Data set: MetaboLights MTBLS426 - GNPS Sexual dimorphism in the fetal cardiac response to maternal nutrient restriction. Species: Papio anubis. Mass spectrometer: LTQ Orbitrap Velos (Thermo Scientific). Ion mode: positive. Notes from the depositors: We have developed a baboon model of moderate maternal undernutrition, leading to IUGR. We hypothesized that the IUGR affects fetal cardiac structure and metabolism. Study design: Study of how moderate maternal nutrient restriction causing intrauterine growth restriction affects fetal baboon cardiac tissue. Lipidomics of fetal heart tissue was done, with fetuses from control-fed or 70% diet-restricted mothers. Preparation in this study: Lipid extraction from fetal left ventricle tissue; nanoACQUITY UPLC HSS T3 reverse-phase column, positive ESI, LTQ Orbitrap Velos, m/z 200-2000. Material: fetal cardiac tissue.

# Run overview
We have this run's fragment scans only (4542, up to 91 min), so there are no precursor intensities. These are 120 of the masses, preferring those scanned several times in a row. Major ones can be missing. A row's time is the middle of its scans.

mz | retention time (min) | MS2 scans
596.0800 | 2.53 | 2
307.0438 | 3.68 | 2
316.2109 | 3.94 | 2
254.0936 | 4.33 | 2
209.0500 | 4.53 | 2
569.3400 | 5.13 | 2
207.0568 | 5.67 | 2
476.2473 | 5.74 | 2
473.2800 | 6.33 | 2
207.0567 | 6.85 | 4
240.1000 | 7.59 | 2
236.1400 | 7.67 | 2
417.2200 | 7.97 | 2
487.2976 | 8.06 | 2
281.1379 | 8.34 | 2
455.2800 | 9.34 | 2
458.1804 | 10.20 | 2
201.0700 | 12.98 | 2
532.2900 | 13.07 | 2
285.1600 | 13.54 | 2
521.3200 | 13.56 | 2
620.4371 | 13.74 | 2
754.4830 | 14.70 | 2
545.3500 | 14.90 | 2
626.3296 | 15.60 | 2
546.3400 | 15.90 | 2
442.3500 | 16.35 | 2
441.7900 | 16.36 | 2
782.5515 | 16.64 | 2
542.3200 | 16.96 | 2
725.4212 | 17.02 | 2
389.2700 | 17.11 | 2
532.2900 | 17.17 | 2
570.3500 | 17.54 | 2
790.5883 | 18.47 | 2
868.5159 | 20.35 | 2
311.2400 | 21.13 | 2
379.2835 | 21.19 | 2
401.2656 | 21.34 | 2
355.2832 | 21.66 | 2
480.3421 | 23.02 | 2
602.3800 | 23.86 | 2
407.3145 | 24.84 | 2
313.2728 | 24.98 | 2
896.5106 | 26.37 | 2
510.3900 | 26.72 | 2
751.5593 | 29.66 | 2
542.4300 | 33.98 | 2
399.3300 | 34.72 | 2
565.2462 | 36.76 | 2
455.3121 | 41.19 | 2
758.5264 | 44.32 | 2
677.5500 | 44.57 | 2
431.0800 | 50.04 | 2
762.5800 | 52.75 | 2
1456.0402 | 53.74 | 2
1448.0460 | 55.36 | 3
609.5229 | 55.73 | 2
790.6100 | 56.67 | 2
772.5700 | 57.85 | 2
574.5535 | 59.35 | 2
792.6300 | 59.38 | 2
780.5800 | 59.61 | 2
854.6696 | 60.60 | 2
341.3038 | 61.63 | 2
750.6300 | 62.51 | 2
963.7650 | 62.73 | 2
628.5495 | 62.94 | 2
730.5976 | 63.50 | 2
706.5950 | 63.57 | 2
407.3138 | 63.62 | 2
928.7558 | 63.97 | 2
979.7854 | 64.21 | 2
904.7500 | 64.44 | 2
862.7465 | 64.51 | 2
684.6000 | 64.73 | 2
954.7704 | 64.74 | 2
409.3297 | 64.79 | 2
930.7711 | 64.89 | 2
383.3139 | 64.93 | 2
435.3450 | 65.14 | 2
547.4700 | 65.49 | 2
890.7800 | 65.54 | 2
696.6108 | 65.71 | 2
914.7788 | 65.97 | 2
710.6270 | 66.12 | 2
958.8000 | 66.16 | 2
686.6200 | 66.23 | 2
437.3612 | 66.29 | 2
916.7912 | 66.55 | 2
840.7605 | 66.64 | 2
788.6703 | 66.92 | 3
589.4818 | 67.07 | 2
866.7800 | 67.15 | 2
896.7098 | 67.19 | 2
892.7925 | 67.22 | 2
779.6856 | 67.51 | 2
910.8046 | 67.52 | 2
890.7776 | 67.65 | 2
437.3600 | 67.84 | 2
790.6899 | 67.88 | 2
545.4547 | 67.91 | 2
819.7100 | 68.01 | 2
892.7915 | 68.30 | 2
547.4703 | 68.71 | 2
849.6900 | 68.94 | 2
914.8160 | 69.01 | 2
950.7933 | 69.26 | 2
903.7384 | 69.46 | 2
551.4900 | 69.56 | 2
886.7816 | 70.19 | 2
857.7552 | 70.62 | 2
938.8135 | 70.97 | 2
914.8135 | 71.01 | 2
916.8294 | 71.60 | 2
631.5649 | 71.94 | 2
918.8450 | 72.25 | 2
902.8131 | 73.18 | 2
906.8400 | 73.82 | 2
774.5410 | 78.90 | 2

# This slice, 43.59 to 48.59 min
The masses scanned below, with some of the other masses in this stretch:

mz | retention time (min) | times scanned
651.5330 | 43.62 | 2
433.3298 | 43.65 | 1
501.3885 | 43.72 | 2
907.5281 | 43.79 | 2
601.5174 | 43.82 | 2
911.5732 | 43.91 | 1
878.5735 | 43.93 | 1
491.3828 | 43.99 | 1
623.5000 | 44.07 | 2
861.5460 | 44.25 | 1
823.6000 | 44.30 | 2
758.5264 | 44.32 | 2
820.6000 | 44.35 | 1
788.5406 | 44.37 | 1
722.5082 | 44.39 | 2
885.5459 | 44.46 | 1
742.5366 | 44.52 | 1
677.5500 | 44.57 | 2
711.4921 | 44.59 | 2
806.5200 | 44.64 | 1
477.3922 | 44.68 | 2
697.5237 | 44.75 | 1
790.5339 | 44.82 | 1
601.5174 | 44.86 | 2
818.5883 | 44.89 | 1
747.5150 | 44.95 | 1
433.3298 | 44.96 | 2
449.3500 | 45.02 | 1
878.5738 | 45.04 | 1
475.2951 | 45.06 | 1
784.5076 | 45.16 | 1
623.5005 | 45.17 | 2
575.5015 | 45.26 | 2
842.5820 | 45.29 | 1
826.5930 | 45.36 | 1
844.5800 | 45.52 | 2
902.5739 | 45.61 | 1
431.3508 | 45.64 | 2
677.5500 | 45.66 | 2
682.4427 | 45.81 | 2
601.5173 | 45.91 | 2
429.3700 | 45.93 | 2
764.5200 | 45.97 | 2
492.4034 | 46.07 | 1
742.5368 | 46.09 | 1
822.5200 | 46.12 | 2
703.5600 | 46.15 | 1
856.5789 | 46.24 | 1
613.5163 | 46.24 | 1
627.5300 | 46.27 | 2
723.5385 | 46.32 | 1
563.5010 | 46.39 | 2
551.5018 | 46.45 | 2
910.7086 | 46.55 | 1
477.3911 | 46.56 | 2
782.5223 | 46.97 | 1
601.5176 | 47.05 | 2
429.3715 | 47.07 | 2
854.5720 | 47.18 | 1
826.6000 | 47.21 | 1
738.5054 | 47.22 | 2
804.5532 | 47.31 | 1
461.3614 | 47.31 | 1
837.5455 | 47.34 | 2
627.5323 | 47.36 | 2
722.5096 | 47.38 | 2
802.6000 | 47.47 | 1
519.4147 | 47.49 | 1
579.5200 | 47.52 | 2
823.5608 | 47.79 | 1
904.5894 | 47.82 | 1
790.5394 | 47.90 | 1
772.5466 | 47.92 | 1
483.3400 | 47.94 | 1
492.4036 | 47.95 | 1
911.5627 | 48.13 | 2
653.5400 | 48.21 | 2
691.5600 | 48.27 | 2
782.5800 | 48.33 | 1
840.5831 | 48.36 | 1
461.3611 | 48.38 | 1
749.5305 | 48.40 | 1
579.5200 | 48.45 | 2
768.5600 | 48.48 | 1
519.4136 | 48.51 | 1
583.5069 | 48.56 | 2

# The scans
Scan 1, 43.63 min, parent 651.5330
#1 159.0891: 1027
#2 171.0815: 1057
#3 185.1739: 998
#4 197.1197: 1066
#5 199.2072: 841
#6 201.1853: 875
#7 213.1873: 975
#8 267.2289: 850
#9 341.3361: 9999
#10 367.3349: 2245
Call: Ion formula C43H71O4+; adduct and structure open. This scan alone may not settle the call. Much of the strong signal is not assigned to this ion.

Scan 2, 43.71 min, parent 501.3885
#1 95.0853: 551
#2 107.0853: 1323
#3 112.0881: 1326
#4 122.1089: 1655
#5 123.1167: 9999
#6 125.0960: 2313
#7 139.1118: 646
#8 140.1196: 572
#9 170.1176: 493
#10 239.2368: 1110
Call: Fragments with one fitting formula: 139.1118 C9H15O+, 125.0960 C8H13O+, 123.1167 C9H15+, 107.0853 C8H11+, 95.0853 C7H11+. Candidate ion formulas, none certain: C27H53N2O6+ 0.43.

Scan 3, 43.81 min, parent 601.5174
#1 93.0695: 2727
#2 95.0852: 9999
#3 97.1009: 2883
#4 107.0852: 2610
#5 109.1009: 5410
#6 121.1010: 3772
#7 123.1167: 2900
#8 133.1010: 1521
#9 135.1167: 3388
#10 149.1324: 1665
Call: Ion C39H69O4+, likely [M+H-H2O]+ of C39H70O5; structure open. Estimated probability 0.83.
Fragment ions:
  149.1324: C11H17+
  135.1167: C10H15+
  133.1010: C10H13+
  123.1167: C9H15+
  121.1010: C9H13+
  109.1009: C8H13+
  107.0852: C8H11+
  97.1009: C7H13+
  95.0852: C7H11+
  93.0695: C7H9+

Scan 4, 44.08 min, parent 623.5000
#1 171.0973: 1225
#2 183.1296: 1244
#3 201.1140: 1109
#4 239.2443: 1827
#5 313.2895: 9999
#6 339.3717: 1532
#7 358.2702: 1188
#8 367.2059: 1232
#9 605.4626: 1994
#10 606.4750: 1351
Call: Ion formula C41H67O4+; adduct and structure open. This scan alone may not settle the call.

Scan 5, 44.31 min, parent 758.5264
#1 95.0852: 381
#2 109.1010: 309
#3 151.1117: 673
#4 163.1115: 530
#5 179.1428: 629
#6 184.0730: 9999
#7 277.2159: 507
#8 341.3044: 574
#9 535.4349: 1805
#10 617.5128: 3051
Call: Best ion formula, uncertain: C41H77NO9P+. Estimated probability 0.66.
Fragment ions:
  617.5128: C39H69O5+ loss of C2H8NO4P
  535.4349: C33H59O5+
  341.3044: C21H41O3+
  277.2159: C18H29O2+
  184.0730: C5H15NO4P+
  179.1428: C12H19O+
  163.1115: C11H15O+
  151.1117: C10H15O+

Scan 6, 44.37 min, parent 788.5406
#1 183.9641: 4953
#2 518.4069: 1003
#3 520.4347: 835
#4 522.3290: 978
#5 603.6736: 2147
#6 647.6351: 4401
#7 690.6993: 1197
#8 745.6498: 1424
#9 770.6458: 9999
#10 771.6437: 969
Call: Best ion formula, uncertain: C42H79NO10P+. Much of the strong signal is not assigned to this ion.

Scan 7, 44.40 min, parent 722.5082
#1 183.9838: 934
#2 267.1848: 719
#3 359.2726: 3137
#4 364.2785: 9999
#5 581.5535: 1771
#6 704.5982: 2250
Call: Ion formula C41H73NO7P+; adduct and structure open. This scan alone may not settle the call.

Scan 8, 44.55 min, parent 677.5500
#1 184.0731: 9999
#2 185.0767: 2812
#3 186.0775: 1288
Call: Likely inorganic or metal-containing ion. This scan alone may not settle the call. Estimated probability 0.77.

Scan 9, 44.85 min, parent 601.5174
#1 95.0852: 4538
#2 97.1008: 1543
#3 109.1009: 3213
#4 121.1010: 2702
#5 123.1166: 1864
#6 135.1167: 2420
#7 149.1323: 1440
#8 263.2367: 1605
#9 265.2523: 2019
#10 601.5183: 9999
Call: Ion C39H69O4+, likely [M+H-H2O]+ of C39H70O5; structure open. Estimated probability 0.84.
Fragment ions:
  601.5183: C39H69O4+ (precursor)
  265.2523: C18H33O+
  263.2367: C18H31O+
  149.1323: C11H17+
  135.1167: C10H15+
  123.1166: C9H15+
  121.1010: C9H13+
  109.1009: C8H13+
  97.1008: C7H13+
  95.0852: C7H11+

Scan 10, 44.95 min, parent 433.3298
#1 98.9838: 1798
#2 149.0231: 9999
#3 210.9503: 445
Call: Best ion formula, uncertain: C27H45O4+. Estimated probability 0.58.
Ranked candidates for C27H44O4 [M+H]+:
  2-O-decyl 1-O-nonyl benzene-1,2-dicarboxylate, CCCCCCCCCCOC(=O)c1ccccc1C(=O)OCCCCCCCCC (0.16)
  none of these (0.84)
Fragment ions:
  149.0231: C8H5O3+

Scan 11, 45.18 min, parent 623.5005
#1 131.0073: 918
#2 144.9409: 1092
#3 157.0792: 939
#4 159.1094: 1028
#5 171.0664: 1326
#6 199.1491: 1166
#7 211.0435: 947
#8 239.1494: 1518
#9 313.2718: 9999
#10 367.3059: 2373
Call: Ion C41H67O4+, likely [M+H-H2O]+ of C41H68O5; structure open. Estimated probability 0.90. Likely class: Glycerolipids. This scan alone may not settle the call.
Fragment ions:
  313.2718: C19H37O3+

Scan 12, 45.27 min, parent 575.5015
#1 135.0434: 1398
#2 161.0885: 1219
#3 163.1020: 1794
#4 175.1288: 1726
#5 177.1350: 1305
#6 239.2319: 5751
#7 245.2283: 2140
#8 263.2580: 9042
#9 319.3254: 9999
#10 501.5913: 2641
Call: Ion formula C37H67O4+; adduct and structure open. This scan alone may not settle the call. Much of the strong signal is not assigned to this ion.

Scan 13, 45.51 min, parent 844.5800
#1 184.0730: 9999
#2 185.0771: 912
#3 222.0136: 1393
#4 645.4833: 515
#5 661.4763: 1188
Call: Best ion formula, uncertain: C49H83NO8P+. Estimated probability 0.81.
Fragment ions:
  661.4763: C36H70O8P+ loss of C13H13N
  184.0730: C5H15NO4P+

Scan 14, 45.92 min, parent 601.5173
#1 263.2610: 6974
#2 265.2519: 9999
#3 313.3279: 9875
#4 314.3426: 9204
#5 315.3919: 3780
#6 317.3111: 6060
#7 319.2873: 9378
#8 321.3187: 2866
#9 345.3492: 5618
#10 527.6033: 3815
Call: Best ion formula, uncertain: C39H69O4+. This scan alone may not settle the call. Much of the strong signal is not assigned to this ion.

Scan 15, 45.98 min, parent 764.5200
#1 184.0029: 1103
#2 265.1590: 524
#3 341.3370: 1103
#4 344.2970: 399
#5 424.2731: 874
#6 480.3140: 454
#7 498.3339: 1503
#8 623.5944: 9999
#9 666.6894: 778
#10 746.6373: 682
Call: Best ion formula, uncertain: C43H75NO8P+. Much of the strong signal is not assigned to this ion.

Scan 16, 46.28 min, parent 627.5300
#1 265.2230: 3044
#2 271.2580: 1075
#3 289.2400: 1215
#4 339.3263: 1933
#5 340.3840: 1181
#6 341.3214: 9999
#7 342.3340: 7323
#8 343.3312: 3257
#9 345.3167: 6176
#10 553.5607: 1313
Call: Ion formula C41H71O4+; adduct and structure open. This scan alone may not settle the call.

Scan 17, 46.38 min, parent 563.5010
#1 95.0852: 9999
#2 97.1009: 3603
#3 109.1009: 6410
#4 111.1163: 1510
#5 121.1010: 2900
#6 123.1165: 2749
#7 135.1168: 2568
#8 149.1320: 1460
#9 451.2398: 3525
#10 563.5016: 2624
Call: Best ion formula, uncertain: C36H67O4+.
Fragment ions:
  563.5016: C36H67O4+ (precursor)
  149.1320: C11H17+
  135.1168: C10H15+
  123.1165: C9H15+
  121.1010: C9H13+
  111.1163: C8H15+
  109.1009: C8H13+
  97.1009: C7H13+
  95.0852: C7H11+

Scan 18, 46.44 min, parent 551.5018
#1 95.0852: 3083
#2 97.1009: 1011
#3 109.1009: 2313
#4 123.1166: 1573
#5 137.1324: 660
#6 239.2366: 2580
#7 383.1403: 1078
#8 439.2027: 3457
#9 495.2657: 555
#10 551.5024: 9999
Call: Ion formula C35H67O4+; adduct and structure open. Estimated probability 1.00. Likely class: Glycerolipids.
Fragment ions:
  551.5024: C35H67O4+ (precursor)
  239.2366: C16H31O+
  137.1324: C10H17+
  123.1166: C9H15+
  109.1009: C8H13+
  97.1009: C7H13+
  95.0852: C7H11+

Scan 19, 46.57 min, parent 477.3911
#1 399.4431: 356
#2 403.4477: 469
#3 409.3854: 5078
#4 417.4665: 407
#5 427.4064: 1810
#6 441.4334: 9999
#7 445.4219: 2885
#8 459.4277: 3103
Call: Ion formula C30H53O4+; adduct and structure open. This scan alone may not settle the call. Much of the strong signal is not assigned to this ion.

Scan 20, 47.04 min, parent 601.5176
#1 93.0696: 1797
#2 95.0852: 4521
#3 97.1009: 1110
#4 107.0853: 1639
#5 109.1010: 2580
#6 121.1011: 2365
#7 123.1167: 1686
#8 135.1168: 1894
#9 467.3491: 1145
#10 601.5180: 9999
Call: Ion C39H69O4+, likely [M+H-H2O]+ of C39H70O5; structure open. Estimated probability 0.81.
Fragment ions:
  601.5180: C39H69O4+ (precursor)
  135.1168: C10H15+
  123.1167: C9H15+
  121.1011: C9H13+
  109.1010: C8H13+
  107.0853: C8H11+
  97.1009: C7H13+
  95.0852: C7H11+
  93.0696: C7H9+

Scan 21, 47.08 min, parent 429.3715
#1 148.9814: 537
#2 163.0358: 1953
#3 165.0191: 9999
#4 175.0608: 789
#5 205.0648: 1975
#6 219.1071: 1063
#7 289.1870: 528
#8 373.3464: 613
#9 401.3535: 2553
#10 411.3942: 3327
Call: Ion formula C29H49O2+; adduct and structure open. This scan alone may not settle the call. Much of the strong signal is not assigned to this ion.

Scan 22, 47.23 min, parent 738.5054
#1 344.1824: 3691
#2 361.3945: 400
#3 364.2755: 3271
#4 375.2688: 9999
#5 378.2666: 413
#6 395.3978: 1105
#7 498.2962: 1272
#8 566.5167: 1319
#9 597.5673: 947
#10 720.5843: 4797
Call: Ion formula C41H73NO8P+; adduct and structure open. Estimated probability 0.97. Likely class: Glycerophospholipids. This scan alone may not settle the call.
Fragment ions:
  498.2962: C26H45NO6P+
  375.2688: C27H35O+
  344.1824: C13H31NO7P+

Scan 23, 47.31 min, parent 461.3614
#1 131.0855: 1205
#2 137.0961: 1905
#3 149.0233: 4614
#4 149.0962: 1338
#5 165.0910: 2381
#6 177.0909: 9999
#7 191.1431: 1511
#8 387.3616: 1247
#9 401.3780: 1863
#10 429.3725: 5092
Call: Best ion formula, uncertain: C29H49O4+. Estimated probability 0.83.
Fragment ions:
  387.3616: C27H47O+ loss of C2H2O3
  191.1431: C13H19O+
  177.0909: C11H13O2+
  165.0910: C10H13O2+
  149.0962: C10H13O+
  149.0233: C8H5O3+
  137.0961: C9H13O+
  131.0855: C10H11+

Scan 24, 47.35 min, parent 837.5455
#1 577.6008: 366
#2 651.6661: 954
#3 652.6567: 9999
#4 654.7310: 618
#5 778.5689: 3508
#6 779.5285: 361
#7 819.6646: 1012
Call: Best ion formula, uncertain: C43H82O13P+. Another ion of the same compound would help confirm this. Much of the strong signal is not assigned to this ion.

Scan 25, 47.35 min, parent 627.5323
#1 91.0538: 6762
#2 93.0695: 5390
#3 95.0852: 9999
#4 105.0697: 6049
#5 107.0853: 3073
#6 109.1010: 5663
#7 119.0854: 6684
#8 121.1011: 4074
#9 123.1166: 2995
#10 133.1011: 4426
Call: Ion C41H71O4+, likely [M+H-H2O]+ of C41H72O5; structure open. Estimated probability 0.96. Likely class: Glycerolipids.
Fragment ions:
  133.1011: C10H13+
  123.1166: C9H15+
  121.1011: C9H13+
  119.0854: C9H11+
  109.1010: C8H13+
  107.0853: C8H11+
  105.0697: C8H9+
  95.0852: C7H11+
  93.0695: C7H9+
  91.0538: C7H7+

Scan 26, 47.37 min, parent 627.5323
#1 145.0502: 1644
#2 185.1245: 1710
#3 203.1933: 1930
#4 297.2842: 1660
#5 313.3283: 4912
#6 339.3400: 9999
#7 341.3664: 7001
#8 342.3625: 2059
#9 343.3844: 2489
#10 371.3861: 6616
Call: Ion formula C41H71O4+; adduct and structure open. This scan alone may not settle the call. Much of the strong signal is not assigned to this ion.

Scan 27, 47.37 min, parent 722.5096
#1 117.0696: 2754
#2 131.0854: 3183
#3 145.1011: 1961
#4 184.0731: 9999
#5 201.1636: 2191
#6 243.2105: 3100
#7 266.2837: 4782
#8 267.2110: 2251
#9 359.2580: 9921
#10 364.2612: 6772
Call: Ion formula C41H73NO7P+; adduct and structure open. Estimated probability 1.00. Likely class: Glycerophospholipids.
Fragment ions:
  359.2580: C23H35O3+
  267.2110: C20H27+
  266.2837: C18H36N+
  243.2105: C18H27+
  201.1636: C15H21+
  184.0731: C5H15NO4P+
  145.1011: C11H13+
  131.0854: C10H11+
  117.0696: C9H9+

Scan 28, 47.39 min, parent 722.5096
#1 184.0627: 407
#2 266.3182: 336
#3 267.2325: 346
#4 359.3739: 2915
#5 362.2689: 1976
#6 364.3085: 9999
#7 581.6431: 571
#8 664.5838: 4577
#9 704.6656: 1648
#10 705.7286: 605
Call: Ion formula C41H73NO7P+; adduct and structure open. Estimated probability 0.98. Likely class: Glycerophospholipids. This scan alone may not settle the call.
Fragment ions:
  362.2689: C22H36NO3+

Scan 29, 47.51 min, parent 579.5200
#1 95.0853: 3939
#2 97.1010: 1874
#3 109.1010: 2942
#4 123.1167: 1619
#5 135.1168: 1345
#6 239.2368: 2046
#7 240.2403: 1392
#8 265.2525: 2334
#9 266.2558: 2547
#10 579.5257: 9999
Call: Fragments with one fitting formula: 135.1168 C10H15+, 123.1167 C9H15+, 109.1010 C8H13+, 97.1010 C7H13+, 95.0853 C7H11+.

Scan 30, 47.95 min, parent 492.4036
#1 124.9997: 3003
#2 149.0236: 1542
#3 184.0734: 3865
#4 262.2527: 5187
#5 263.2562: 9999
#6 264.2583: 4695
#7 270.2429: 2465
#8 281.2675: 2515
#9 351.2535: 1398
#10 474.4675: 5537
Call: Unknown.

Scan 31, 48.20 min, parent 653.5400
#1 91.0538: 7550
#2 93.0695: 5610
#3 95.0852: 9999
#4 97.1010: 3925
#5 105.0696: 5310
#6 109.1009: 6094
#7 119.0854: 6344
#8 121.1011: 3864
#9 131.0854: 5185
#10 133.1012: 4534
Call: Fragments with one fitting formula: 133.1012 C10H13+, 131.0854 C10H11+, 121.1011 C9H13+, 119.0854 C9H11+, 109.1009 C8H13+, 105.0696 C8H9+, 97.1010 C7H13+, 95.0852 C7H11+, 93.0695 C7H9+, 91.0538 C7H7+.

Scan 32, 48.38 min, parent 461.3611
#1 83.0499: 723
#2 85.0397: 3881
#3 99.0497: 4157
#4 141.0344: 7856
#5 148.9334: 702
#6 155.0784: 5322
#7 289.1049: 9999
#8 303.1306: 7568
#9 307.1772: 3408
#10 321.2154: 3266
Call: Fragments with one fitting formula: 85.0397 C3H5N2O+, 83.0499 C5H7O+.

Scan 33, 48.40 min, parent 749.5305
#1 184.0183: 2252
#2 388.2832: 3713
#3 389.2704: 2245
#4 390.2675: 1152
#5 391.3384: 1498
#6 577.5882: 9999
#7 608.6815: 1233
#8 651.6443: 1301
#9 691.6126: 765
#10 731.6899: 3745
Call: Best ion formula, uncertain: C40H78O10P+. Another ion of the same compound would help confirm this. Estimated probability 0.54.

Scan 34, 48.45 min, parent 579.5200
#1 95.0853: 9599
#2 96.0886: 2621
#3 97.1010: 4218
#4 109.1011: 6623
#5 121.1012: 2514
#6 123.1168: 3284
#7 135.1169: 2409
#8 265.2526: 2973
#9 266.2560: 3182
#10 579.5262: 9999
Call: Fragments with one fitting formula: 135.1169 C10H15+, 123.1168 C9H15+, 121.1012 C9H13+, 109.1011 C8H13+, 97.1010 C7H13+, 95.0853 C7H11+.

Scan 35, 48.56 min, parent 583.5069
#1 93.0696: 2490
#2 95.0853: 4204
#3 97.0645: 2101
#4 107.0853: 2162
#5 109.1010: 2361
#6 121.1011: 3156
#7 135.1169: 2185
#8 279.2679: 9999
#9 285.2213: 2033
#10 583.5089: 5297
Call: Best ion formula, uncertain: C39H67O3+. Estimated probability 0.51.
Fragment ions:
  583.5089: C39H67O3+ (precursor)
  285.2213: C20H29O+
  279.2679: C19H35O+
  135.1169: C10H15+
  121.1011: C9H13+
  109.1010: C8H13+
  107.0853: C8H11+
  97.0645: C6H9O+
  95.0853: C7H11+
  93.0696: C7H9+

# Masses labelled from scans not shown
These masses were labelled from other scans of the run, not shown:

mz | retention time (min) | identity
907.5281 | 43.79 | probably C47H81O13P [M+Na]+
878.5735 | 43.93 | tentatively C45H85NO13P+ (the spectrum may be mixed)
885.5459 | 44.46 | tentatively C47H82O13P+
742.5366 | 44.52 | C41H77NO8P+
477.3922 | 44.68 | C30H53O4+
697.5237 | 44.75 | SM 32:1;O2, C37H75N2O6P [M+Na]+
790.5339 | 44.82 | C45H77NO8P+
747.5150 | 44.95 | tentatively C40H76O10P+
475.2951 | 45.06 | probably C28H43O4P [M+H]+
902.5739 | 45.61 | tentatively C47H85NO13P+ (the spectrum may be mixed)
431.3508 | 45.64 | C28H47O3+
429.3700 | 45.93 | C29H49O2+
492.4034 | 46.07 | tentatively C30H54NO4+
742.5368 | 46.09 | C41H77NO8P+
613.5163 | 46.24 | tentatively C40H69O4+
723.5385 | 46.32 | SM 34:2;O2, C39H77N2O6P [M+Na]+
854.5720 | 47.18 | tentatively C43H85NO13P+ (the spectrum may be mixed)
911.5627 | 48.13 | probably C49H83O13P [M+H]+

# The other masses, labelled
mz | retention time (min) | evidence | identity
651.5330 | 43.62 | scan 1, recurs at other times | probably C43H71O4+ (the spectrum may be mixed) (perhaps background, or a peak's tail)
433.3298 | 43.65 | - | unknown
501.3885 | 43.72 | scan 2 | unknown
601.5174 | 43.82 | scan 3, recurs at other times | probably C39H70O5 [M+H-H2O]+ (perhaps background, or a peak's tail)
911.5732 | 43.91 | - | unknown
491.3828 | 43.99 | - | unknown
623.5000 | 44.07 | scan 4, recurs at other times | probably C41H67O4+ (perhaps background, or a peak's tail)
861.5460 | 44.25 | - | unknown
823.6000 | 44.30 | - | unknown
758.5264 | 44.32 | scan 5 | tentatively C41H77NO9P+
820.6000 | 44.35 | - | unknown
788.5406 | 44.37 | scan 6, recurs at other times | tentatively C42H79NO10P+ (the spectrum may be mixed) (perhaps background, or a peak's tail)
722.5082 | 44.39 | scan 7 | probably C41H73NO7P+
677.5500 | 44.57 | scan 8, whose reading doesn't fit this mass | unknown
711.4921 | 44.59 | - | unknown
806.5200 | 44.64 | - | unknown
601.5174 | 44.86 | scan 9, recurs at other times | probably C39H70O5 [M+H-H2O]+ (perhaps background, or a peak's tail)
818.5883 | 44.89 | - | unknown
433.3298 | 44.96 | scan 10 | tentatively C27H45O4+
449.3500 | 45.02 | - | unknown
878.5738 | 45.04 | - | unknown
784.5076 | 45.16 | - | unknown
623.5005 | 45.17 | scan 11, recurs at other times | probably C41H68O5 [M+H-H2O]+ (perhaps background, or a peak's tail)
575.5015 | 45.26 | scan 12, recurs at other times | probably C37H67O4+ (the spectrum may be mixed) (perhaps background, or a peak's tail)
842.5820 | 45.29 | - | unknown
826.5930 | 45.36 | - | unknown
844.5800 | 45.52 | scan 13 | tentatively C49H83NO8P+
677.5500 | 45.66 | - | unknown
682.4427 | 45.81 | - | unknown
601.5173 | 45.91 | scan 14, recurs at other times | tentatively C39H69O4+ (the spectrum may be mixed) (perhaps background, or a peak's tail)
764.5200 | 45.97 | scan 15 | tentatively C43H75NO8P+ (the spectrum may be mixed)
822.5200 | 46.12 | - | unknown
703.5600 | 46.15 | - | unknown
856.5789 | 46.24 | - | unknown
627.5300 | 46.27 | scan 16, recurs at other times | probably C41H71O4+ (perhaps background, or a peak's tail)
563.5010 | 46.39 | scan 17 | tentatively C36H67O4+
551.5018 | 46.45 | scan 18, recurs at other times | C35H67O4+ (perhaps background, or a peak's tail)
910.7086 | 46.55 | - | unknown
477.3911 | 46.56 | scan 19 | probably C30H53O4+ (the spectrum may be mixed)
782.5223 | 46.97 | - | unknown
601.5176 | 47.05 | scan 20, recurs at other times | probably C39H70O5 [M+H-H2O]+ (perhaps background, or a peak's tail)
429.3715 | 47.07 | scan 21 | probably C29H49O2+ (the spectrum may be mixed)
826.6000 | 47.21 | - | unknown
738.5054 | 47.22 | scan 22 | probably C41H73NO8P+
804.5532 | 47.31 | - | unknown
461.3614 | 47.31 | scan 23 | tentatively C29H49O4+
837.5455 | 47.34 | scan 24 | tentatively C43H82O13P+ (the spectrum may be mixed)
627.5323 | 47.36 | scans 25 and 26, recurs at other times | probably C41H72O5 [M+H-H2O]+ (perhaps background, or a peak's tail)
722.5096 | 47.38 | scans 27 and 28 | C41H73NO7P+
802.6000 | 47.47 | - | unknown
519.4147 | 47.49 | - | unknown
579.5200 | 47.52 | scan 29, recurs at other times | unknown (perhaps background, or a peak's tail)
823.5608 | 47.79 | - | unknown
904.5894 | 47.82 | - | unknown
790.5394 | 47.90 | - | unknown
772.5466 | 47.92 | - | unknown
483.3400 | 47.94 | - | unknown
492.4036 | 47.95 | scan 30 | unknown
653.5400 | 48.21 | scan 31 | unknown
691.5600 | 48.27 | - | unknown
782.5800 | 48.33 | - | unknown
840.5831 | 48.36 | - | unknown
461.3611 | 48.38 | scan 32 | unknown
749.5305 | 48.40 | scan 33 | tentatively C40H78O10P+
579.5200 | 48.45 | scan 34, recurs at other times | unknown (perhaps background, or a peak's tail)
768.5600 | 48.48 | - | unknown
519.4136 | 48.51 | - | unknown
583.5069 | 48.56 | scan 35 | tentatively C39H67O3+